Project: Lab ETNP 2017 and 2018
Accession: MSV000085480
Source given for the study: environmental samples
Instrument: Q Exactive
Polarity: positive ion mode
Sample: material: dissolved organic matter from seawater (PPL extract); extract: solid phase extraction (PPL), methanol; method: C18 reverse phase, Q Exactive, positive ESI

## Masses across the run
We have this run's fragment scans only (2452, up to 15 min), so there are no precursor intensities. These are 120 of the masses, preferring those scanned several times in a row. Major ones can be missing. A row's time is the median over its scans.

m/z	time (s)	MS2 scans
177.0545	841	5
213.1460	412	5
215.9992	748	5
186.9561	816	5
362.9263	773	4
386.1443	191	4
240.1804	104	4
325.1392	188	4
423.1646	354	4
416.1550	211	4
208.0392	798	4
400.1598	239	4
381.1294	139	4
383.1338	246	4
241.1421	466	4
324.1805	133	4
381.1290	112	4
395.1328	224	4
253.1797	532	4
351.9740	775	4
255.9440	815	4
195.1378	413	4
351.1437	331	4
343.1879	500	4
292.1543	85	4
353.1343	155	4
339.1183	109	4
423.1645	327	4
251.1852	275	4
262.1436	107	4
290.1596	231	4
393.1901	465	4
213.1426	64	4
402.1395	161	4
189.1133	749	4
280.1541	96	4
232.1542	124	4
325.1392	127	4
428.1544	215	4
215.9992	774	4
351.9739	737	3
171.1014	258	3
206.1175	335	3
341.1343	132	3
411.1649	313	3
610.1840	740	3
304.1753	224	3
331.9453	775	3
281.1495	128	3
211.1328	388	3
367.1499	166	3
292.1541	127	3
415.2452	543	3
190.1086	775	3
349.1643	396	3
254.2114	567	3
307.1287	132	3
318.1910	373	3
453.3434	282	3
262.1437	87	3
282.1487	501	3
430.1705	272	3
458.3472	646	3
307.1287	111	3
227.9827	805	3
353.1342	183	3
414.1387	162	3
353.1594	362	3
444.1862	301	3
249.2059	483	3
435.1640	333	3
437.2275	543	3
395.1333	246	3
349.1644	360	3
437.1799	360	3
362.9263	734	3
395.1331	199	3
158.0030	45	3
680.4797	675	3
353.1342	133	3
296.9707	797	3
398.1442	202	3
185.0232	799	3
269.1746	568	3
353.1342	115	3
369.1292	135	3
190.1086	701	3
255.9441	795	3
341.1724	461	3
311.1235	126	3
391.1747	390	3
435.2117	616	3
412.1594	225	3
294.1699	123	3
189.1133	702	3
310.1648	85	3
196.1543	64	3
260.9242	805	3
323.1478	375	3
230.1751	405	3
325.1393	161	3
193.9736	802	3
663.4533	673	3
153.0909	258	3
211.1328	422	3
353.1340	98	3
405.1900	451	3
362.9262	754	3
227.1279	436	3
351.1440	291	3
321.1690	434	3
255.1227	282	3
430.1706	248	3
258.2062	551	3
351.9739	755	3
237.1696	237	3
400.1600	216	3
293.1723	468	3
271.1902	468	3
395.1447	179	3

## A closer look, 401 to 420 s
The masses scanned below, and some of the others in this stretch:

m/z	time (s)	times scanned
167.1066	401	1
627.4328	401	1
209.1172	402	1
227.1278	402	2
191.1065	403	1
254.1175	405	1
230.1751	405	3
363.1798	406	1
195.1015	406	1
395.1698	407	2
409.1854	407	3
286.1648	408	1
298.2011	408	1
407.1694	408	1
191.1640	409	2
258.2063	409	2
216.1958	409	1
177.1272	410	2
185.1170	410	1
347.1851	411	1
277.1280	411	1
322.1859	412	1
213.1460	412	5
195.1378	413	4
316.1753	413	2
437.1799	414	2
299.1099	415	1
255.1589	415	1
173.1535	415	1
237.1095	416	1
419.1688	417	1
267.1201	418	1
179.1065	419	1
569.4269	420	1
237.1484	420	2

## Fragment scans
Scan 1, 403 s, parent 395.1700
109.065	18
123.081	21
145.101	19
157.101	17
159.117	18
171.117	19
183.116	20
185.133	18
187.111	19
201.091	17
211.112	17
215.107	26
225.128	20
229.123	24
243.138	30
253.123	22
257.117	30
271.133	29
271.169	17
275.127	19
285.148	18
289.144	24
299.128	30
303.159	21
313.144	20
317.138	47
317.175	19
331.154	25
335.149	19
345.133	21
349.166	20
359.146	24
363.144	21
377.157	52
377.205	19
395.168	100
Likely formula C20H26O8 ([M+H]+, ion C20H27O8+). Estimated probability 0.92.
Assigned peaks: 109.065: C7H9O+ | 123.081: C8H11O+ | 145.101: C11H13+ | 157.101: C12H13+ | 159.117: C12H15+ | 171.117: C13H15+ | 183.116: C14H15+ | 185.133: C14H17+ | 187.111: C13H15O+ | 201.091: C13H13O2+ | 211.112: C15H15O+ | 215.107: C14H15O2+ | 225.128: C16H17O+ | 229.123: C15H17O2+ | 243.138: C16H19O2+ | 253.123: C17H17O2+ | 257.117: C16H17O3+ | 271.133: C17H19O3+ | 271.169: C18H23O2+ | 275.127: C16H19O4+ | 285.148: C18H21O3+ | 289.144: C17H21O4+ | 299.128: C18H19O4+ | 303.159: C18H23O4+ loss of C2H4O4 | 313.144: C19H21O4+ | 317.138: C18H21O5+ loss of C2H6O3 | 317.175: C19H25O4+ loss of CH2O4 | 331.154: C19H23O5+ loss of CH2O2 + H2O | 335.149: C18H23O6+ loss of C2H4O2 | 345.133: C19H21O6+ | 363.144: C19H23O7+ loss of CH4O | 395.168: precursor

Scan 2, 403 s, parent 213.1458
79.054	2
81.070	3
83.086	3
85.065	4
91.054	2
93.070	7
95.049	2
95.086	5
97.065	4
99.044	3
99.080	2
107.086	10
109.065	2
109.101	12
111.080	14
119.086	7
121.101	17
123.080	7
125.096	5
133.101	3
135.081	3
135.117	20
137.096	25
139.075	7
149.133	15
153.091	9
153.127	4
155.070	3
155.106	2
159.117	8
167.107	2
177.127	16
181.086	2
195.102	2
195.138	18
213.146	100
Ion formula probably C10H22NaO3+. Another ion of the same compound would help confirm this.

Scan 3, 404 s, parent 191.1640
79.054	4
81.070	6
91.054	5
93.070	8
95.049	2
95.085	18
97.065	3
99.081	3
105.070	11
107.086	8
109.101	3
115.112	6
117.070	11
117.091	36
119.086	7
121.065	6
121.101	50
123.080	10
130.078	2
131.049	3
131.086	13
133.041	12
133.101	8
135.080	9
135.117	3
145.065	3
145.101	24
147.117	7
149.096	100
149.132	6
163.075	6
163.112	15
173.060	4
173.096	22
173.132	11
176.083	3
Likely formula C10H22O3 ([M+H]+, ion C10H23O3+). Some main peaks are unassigned, so the spectrum may be mixed.

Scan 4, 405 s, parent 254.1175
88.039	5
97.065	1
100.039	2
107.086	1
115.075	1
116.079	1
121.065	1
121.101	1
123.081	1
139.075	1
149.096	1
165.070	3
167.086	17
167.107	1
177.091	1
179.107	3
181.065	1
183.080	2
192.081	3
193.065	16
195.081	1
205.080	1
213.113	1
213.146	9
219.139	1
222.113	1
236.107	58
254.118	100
Ion formula probably C16H16NO2+. Estimated probability 0.78.
Assigned peaks: 88.039: C3H6NO2+ | 165.070: C13H9+ loss of C3H7NO2 | 167.086: C13H11+ loss of C3H5NO2 | 192.081: C14H10N+ loss of C2H6O2 | 193.065: C14H9O+ loss of C2H7NO | 236.107: C16H14NO+ loss of H2O | 254.118: precursor

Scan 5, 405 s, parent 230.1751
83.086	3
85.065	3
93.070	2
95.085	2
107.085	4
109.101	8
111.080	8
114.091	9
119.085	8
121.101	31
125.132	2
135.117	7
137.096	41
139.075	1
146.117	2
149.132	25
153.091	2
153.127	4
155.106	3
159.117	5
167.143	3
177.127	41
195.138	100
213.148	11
The ion is C12H24NO3+. Estimated probability 1.00. Class: Lactones.
Assigned peaks: 107.085: C8H11+ | 109.101: C8H13+ | 111.080: C7H11O+ | 119.085: C9H11+ | 121.101: C9H13+ | 135.117: C10H15+ | 137.096: C9H13O+ | 149.132: C11H17+ | 153.127: C10H17O+ loss of C2H7NO2 | 159.117: C12H15+ | 177.127: C12H17O+ loss of 2 H2O + NH3 | 195.138: C12H19O2+ loss of H2O + NH3 | 213.148: C12H21O3+ loss of NH3

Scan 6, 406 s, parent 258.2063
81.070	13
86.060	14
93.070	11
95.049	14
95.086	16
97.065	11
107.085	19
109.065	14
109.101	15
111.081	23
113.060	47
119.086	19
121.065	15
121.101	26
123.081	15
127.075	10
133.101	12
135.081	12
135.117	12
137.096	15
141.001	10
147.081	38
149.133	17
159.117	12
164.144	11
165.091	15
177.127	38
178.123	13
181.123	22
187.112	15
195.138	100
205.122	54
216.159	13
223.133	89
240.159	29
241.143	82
Likely formula C14H24O3 ([M+NH4]+, ion C14H28NO3+). Estimated probability 0.75.
Assigned peaks: 81.070: C6H9+ | 93.070: C7H9+ | 95.049: C6H7O+ | 95.086: C7H11+ | 97.065: C6H9O+ | 107.085: C8H11+ | 109.065: C7H9O+ | 109.101: C8H13+ | 111.081: C7H11O+ | 113.060: C6H9O2+ | 119.086: C9H11+ | 121.065: C8H9O+ | 121.101: C9H13+ | 123.081: C8H11O+ | 127.075: C7H11O2+ | 133.101: C10H13+ | 135.081: C9H11O+ | 135.117: C10H15+ | 137.096: C9H13O+ | 149.133: C11H17+ | 159.117: C12H15+ | 164.144: C11H18N+ | 177.127: C12H17O+ | 178.123: C11H16NO+ | 181.123: C11H17O2+ | 195.138: C12H19O2+ | 216.159: C11H22NO3+ loss of C3H6

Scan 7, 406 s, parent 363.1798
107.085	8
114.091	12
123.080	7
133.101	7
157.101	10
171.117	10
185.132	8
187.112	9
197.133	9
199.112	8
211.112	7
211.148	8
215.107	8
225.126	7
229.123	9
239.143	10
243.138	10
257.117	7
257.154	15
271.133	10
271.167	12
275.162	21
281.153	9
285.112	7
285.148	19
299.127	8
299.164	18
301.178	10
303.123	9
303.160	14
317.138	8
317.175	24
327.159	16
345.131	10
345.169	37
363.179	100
Likely formula C20H26O6 ([M+H]+, ion C20H27O6+). Estimated probability 0.83.
Assigned peaks: 107.085: C8H11+ | 123.080: C8H11O+ | 133.101: C10H13+ | 157.101: C12H13+ | 171.117: C13H15+ | 185.132: C14H17+ | 187.112: C13H15O+ | 197.133: C15H17+ | 199.112: C14H15O+ | 211.112: C15H15O+ | 211.148: C16H19+ | 215.107: C14H15O2+ | 225.126: C16H17O+ | 229.123: C15H17O2+ | 239.143: C17H19O+ | 243.138: C16H19O2+ | 257.117: C16H17O3+ | 257.154: C17H21O2+ | 271.133: C17H19O3+ loss of C3H8O3 | 281.153: C19H21O2+ | 285.112: C17H17O4+ | 285.148: C18H21O3+ loss of C2H6O3 | 299.127: C18H19O4+ | 299.164: C19H23O3+ loss of CH2O2 + H2O | 303.123: C17H19O5+ loss of C3H8O | 303.160: C18H23O4+ loss of C2H4O2 | 317.138: C18H21O5+ loss of C2H6O | 317.175: C19H25O4+ loss of CH2O2 | 327.159: C20H23O4+ loss of 2 H2O | 345.169: C20H25O5+ loss of H2O | 363.179: precursor

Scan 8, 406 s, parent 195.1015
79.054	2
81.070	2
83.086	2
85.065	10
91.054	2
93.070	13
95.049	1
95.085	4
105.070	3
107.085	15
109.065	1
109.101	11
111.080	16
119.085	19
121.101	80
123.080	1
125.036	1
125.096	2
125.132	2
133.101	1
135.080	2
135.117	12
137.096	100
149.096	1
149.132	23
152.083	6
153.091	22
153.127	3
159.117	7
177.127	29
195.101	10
Likely formula C11H14O3 ([M+H]+, ion C11H15O3+). Estimated probability 0.92.
Assigned peaks: 85.065: C5H9O+ | 93.070: C7H9+ | 107.085: C8H11+ loss of C3H4O3 | 109.101: C8H13+ loss of C3H2O3 | 111.080: C7H11O+ loss of C4H4O2 | 119.085: C9H11+ loss of C2H4O3 | 121.101: C9H13+ loss of C2H2O3 | 137.096: C9H13O+ loss of C2H2O2 | 153.091: C9H13O2+ loss of C2H2O | 195.101: precursor

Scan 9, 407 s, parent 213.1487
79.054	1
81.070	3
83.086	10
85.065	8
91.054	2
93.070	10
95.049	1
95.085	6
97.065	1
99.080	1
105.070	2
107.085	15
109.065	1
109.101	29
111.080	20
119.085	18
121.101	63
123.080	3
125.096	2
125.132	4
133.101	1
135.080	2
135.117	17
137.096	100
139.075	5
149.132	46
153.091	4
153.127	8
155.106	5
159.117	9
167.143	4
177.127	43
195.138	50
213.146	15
Appears at about the same time as scan 3, and together they fit one molecule, C10H22O3, as [M+H]+ there and [M+Na]+ here. From this scan alone: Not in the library, but it fragments like Loliolide (CC1(C)CC(O)CC2(C)OC(=O)C=C12) offset by +16.0313 = +CH4. Formula C12H20O3, [M+H]+. The scaffold is a hypothesis.
Assigned peaks: 79.054: C6H7+ | 81.070: C6H9+ | 91.054: C7H7+ | 93.070: C7H9+ | 95.049: C6H7O+ | 95.085: C7H11+ | 99.080: C6H11O+ | 105.070: C8H9+ | 107.085: C8H11+ | 109.065: C7H9O+ | 109.101: C8H13+ | 111.080: C7H11O+ | 119.085: C9H11+ | 121.101: C9H13+ loss of C3H8O3 | 123.080: C8H11O+ loss of C4H10O2 | 125.096: C8H13O+ loss of C4H8O2 | 125.132: C9H17+ loss of C3H4O3 | 133.101: C10H13+ | 135.080: C9H11O+ | 135.117: C10H15+ loss of C2H6O3 | 137.096: C9H13O+ loss of C3H8O2 | 139.075: C8H11O2+ loss of C4H10O | 149.132: C11H17+ loss of CH2O2 + H2O | 153.091: C9H13O2+ loss of C3H8O | 153.127: C10H17O+ loss of C2H4O2 | 159.117: C12H15+ loss of 3 H2O | 167.143: C11H19O+ loss of CH2O2 | 177.127: C12H17O+ loss of 2 H2O | 195.138: C12H19O2+ loss of H2O | 213.146: precursor

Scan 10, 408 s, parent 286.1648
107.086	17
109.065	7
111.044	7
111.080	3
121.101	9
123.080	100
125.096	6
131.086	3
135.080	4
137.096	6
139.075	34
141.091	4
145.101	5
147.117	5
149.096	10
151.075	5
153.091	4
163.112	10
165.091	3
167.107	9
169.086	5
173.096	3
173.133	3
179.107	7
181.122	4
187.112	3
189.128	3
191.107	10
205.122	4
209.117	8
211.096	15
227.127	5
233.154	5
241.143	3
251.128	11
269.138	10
The ion is C14H24NO5+. Estimated probability 0.99.
Assigned peaks: 107.086: C8H11+ | 109.065: C7H9O+ | 111.044: C6H7O2+ | 121.101: C9H13+ | 123.080: C8H11O+ | 125.096: C8H13O+ | 135.080: C9H11O+ | 137.096: C9H13O+ | 139.075: C8H11O2+ | 145.101: C11H13+ | 147.117: C11H15+ | 149.096: C10H13O+ | 151.075: C9H11O2+ | 153.091: C9H13O2+ | 163.112: C11H15O+ | 167.107: C10H15O2+ | 169.086: C9H13O3+ | 179.107: C11H15O2+ | 181.122: C11H17O2+ | 191.107: C12H15O2+ | 209.117: C12H17O3+ loss of C2H7NO2 | 211.096: C11H15O4+ loss of C3H9NO | 227.127: C12H19O4+ loss of C2H5NO | 251.128: C14H19O4+ loss of H2O + NH3 | 269.138: C14H21O5+ loss of NH3

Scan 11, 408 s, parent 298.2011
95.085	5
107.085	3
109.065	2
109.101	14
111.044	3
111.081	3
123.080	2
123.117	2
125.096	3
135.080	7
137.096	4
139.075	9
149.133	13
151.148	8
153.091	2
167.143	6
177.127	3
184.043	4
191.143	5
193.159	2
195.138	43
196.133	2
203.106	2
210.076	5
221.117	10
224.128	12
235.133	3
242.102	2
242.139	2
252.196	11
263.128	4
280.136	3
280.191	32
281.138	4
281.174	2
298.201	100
The ion is C16H28NO4+. Estimated probability 0.97.
Assigned peaks: 95.085: C7H11+ | 107.085: C8H11+ | 109.065: C7H9O+ | 109.101: C8H13+ | 111.044: C6H7O2+ | 111.081: C7H11O+ | 123.080: C8H11O+ | 123.117: C9H15+ | 125.096: C8H13O+ | 135.080: C9H11O+ | 137.096: C9H13O+ | 139.075: C8H11O2+ | 149.133: C11H17+ | 151.148: C11H19+ | 153.091: C9H13O2+ | 167.143: C11H19O+ | 177.127: C12H17O+ | 191.143: C13H19O+ | 193.159: C13H21O+ | 195.138: C12H19O2+ | 196.133: C11H18NO2+ | 203.106: C13H15O2+ | 221.117: C13H17O3+ | 224.128: C12H18NO3+ loss of C4H10O | 235.133: C14H19O3+ | 242.139: C12H20NO4+ loss of C4H8 | 252.196: C15H26NO2+ loss of CH2O2 | 280.191: C16H26NO3+ loss of H2O | 281.174: C16H25O4+ loss of NH3 | 298.201: precursor

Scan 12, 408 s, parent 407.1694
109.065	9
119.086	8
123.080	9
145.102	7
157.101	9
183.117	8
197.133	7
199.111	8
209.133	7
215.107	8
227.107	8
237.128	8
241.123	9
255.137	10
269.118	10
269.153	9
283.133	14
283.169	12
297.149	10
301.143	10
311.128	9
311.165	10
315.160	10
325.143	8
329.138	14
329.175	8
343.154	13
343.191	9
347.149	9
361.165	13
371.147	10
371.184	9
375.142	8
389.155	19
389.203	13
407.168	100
Likely formula C21H26O8 ([M+H]+, ion C21H27O8+). Estimated probability 0.86.
Assigned peaks: 109.065: C7H9O+ | 119.086: C9H11+ | 123.080: C8H11O+ | 145.102: C11H13+ | 157.101: C12H13+ | 183.117: C14H15+ | 197.133: C15H17+ | 199.111: C14H15O+ | 209.133: C16H17+ | 215.107: C14H15O2+ | 227.107: C15H15O2+ | 237.128: C17H17O+ | 241.123: C16H17O2+ | 255.137: C17H19O2+ | 269.118: C17H17O3+ | 269.153: C18H21O2+ | 283.133: C18H19O3+ | 283.169: C19H23O2+ | 297.149: C19H21O3+ | 301.143: C18H21O4+ | 311.128: C19H19O4+ | 315.160: C19H23O4+ loss of C2H4O4 | 325.143: C20H21O4+ | 329.138: C19H21O5+ loss of C2H6O3 | 329.175: C20H25O4+ loss of CH2O4 | 343.154: C20H23O5+ loss of CH2O2 + H2O | 347.149: C19H23O6+ loss of C2H4O2 | 361.165: C20H25O6+ loss of CH2O2 | 407.168: precursor

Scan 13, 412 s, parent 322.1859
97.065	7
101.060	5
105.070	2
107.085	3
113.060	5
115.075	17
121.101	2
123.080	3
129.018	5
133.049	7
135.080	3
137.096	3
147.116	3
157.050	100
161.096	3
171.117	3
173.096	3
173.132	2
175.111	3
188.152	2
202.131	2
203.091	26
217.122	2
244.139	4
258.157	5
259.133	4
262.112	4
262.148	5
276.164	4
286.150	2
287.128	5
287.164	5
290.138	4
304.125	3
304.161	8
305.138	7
Likely formula C14H24O7 ([M+NH4]+, ion C14H28NO7+). Estimated probability 0.87.
Assigned peaks: 97.065: C6H9O+ | 101.060: C5H9O2+ | 113.060: C6H9O2+ | 115.075: C6H11O2+ | 129.018: C5H5O4+ | 133.049: C5H9O4+ | 157.050: C7H9O4+ | 203.091: C9H15O5+

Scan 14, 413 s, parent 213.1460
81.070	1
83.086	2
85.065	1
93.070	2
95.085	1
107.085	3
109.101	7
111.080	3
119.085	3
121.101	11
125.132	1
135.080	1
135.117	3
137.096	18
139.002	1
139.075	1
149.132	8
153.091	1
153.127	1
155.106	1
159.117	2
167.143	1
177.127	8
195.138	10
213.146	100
Comes out with scan 3, and together they fit one molecule, C10H22O3, as [M+H]+ there and [M+Na]+ here. So this ion is probably C10H22NaO3+.

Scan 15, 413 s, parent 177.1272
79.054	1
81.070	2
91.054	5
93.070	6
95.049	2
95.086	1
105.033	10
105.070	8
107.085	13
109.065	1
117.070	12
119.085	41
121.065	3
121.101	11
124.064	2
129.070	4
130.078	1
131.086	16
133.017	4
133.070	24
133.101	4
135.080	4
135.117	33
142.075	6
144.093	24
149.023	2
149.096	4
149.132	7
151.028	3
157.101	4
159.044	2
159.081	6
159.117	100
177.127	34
The ion is C12H17O+. Estimated probability 1.00.
Assigned peaks: 91.054: C7H7+ loss of C5H10O | 93.070: C7H9+ loss of C5H8O | 105.033: C7H5O+ loss of C5H12 | 105.070: C8H9+ loss of C4H8O | 107.085: C8H11+ loss of C4H6O | 117.070: C9H9+ loss of C3H8O | 119.085: C9H11+ loss of C3H6O | 121.101: C9H13+ loss of C3H4O | 129.070: C10H9+ | 131.086: C10H11+ loss of C2H6O | 133.101: C10H13+ loss of C2H4O | 135.117: C10H15+ loss of C2H2O | 144.093: C11H12+• | 149.096: C10H13O+ loss of C2H4 | 149.132: C11H17+ loss of CO | 159.117: C12H15+ loss of H2O | 177.127: precursor

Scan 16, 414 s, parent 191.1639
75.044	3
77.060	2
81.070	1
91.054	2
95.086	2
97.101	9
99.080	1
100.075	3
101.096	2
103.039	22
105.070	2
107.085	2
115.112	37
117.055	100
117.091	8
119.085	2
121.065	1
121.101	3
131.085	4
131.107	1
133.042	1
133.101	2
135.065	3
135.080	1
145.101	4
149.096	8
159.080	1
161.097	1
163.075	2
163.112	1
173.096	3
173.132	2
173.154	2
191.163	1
Ion formula probably C10H23O3+. Some main peaks are unassigned, so the spectrum may be mixed.

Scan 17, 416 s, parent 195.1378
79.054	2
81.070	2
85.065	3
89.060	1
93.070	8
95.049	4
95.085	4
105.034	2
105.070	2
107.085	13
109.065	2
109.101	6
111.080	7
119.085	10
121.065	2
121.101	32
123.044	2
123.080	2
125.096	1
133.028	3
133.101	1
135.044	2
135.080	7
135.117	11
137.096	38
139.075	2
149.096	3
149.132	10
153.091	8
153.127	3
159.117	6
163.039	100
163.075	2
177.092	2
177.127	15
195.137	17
The ion is C12H19O2+. Estimated probability 0.99.
Assigned peaks: 93.070: C7H9+ | 95.049: C6H7O+ | 95.085: C7H11+ | 107.085: C8H11+ loss of C4H8O2 | 109.101: C8H13+ loss of C4H6O2 | 111.080: C7H11O+ loss of C5H8O | 119.085: C9H11+ loss of C3H8O2 | 121.101: C9H13+ loss of C3H6O2 | 135.080: C9H11O+ loss of C3H8O | 135.117: C10H15+ loss of C2H4O2 | 137.096: C9H13O+ loss of C3H6O | 149.132: C11H17+ loss of CH2O2 | 153.091: C9H13O2+ loss of C3H6 | 159.117: C12H15+ loss of 2 H2O | 177.127: C12H17O+ loss of H2O | 195.137: precursor

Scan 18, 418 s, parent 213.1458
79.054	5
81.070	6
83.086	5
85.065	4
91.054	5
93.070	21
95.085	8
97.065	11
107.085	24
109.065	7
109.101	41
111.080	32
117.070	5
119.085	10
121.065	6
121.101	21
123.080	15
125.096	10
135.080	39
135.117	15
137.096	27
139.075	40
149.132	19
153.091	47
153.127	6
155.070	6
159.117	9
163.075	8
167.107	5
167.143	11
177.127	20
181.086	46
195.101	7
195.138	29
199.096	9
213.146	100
This mass peaks at the same time as that of scan 3, and together they fit one molecule, C10H22O3, as [M+H]+ there and [M+Na]+ here. The ion is then C10H22NaO3+.

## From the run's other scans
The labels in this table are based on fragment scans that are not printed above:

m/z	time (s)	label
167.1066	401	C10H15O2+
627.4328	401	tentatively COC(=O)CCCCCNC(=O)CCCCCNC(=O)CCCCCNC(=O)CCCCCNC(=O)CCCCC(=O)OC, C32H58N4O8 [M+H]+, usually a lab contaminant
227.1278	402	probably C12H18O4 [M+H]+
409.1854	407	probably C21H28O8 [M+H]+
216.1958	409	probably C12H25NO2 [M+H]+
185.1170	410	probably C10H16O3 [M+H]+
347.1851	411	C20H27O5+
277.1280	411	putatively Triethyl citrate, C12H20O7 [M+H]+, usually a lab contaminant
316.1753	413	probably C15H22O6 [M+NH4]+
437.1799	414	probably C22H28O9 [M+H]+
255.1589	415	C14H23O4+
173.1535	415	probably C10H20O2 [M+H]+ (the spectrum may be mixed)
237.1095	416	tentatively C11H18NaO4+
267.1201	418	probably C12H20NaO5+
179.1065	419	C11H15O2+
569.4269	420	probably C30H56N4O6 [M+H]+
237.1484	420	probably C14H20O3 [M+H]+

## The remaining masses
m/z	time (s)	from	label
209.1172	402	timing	probably [M+H-H2O]+ of the molecule that gives 227.1278 (C12H18O4)
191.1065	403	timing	probably [M+H-2H2O]+ of the molecule that gives 227.1278 (C12H18O4)
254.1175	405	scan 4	tentatively C16H16NO2+
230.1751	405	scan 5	C12H24NO3+
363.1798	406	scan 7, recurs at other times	probably C20H26O6 [M+H]+ (perhaps background, or a peak's tail)
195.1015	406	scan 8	probably C11H14O3 [M+H]+
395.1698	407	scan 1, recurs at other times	probably C20H26O8 [M+H]+ (perhaps background, or a peak's tail)
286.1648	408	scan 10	C14H24NO5+
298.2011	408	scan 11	C16H28NO4+
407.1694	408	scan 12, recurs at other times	probably C21H26O8 [M+H]+ (perhaps background, or a peak's tail)
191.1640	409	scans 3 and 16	probably C10H22O3 [M+H]+ (the spectrum may be mixed)
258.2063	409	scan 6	probably C14H24O3 [M+NH4]+
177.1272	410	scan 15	C12H17O+
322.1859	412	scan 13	probably C14H24O7 [M+NH4]+
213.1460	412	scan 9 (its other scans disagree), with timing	probably C12H20O3 [M+H]+, though it may just be [M+Na]+ of the molecule that gives 191.1640 (C10H22O3)
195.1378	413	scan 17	C12H19O2+
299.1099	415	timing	probably [M+Na]+ of the molecule that gives 277.1280 (putatively Triethyl citrate), usually a lab contaminant
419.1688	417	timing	probably [M+H-H2O]+ of the molecule that gives 437.1799 (C22H28O9)

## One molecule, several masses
- At 402 s, 3 masses probably come from one molecule, C12H18O4: 227.1278 [M+H]+, 209.1172 [M+H-H2O]+ and 191.1065 [M+H-2H2O]+.
- At 411 s, 2 masses probably come from one molecule, putatively Triethyl citrate (C12H20O7), usually a lab contaminant: 277.1280 [M+H]+ and 299.1099 [M+Na]+.
- At 414 s, 2 masses probably come from one molecule, C22H28O9: 437.1799 [M+H]+ and 419.1688 [M+H-H2O]+.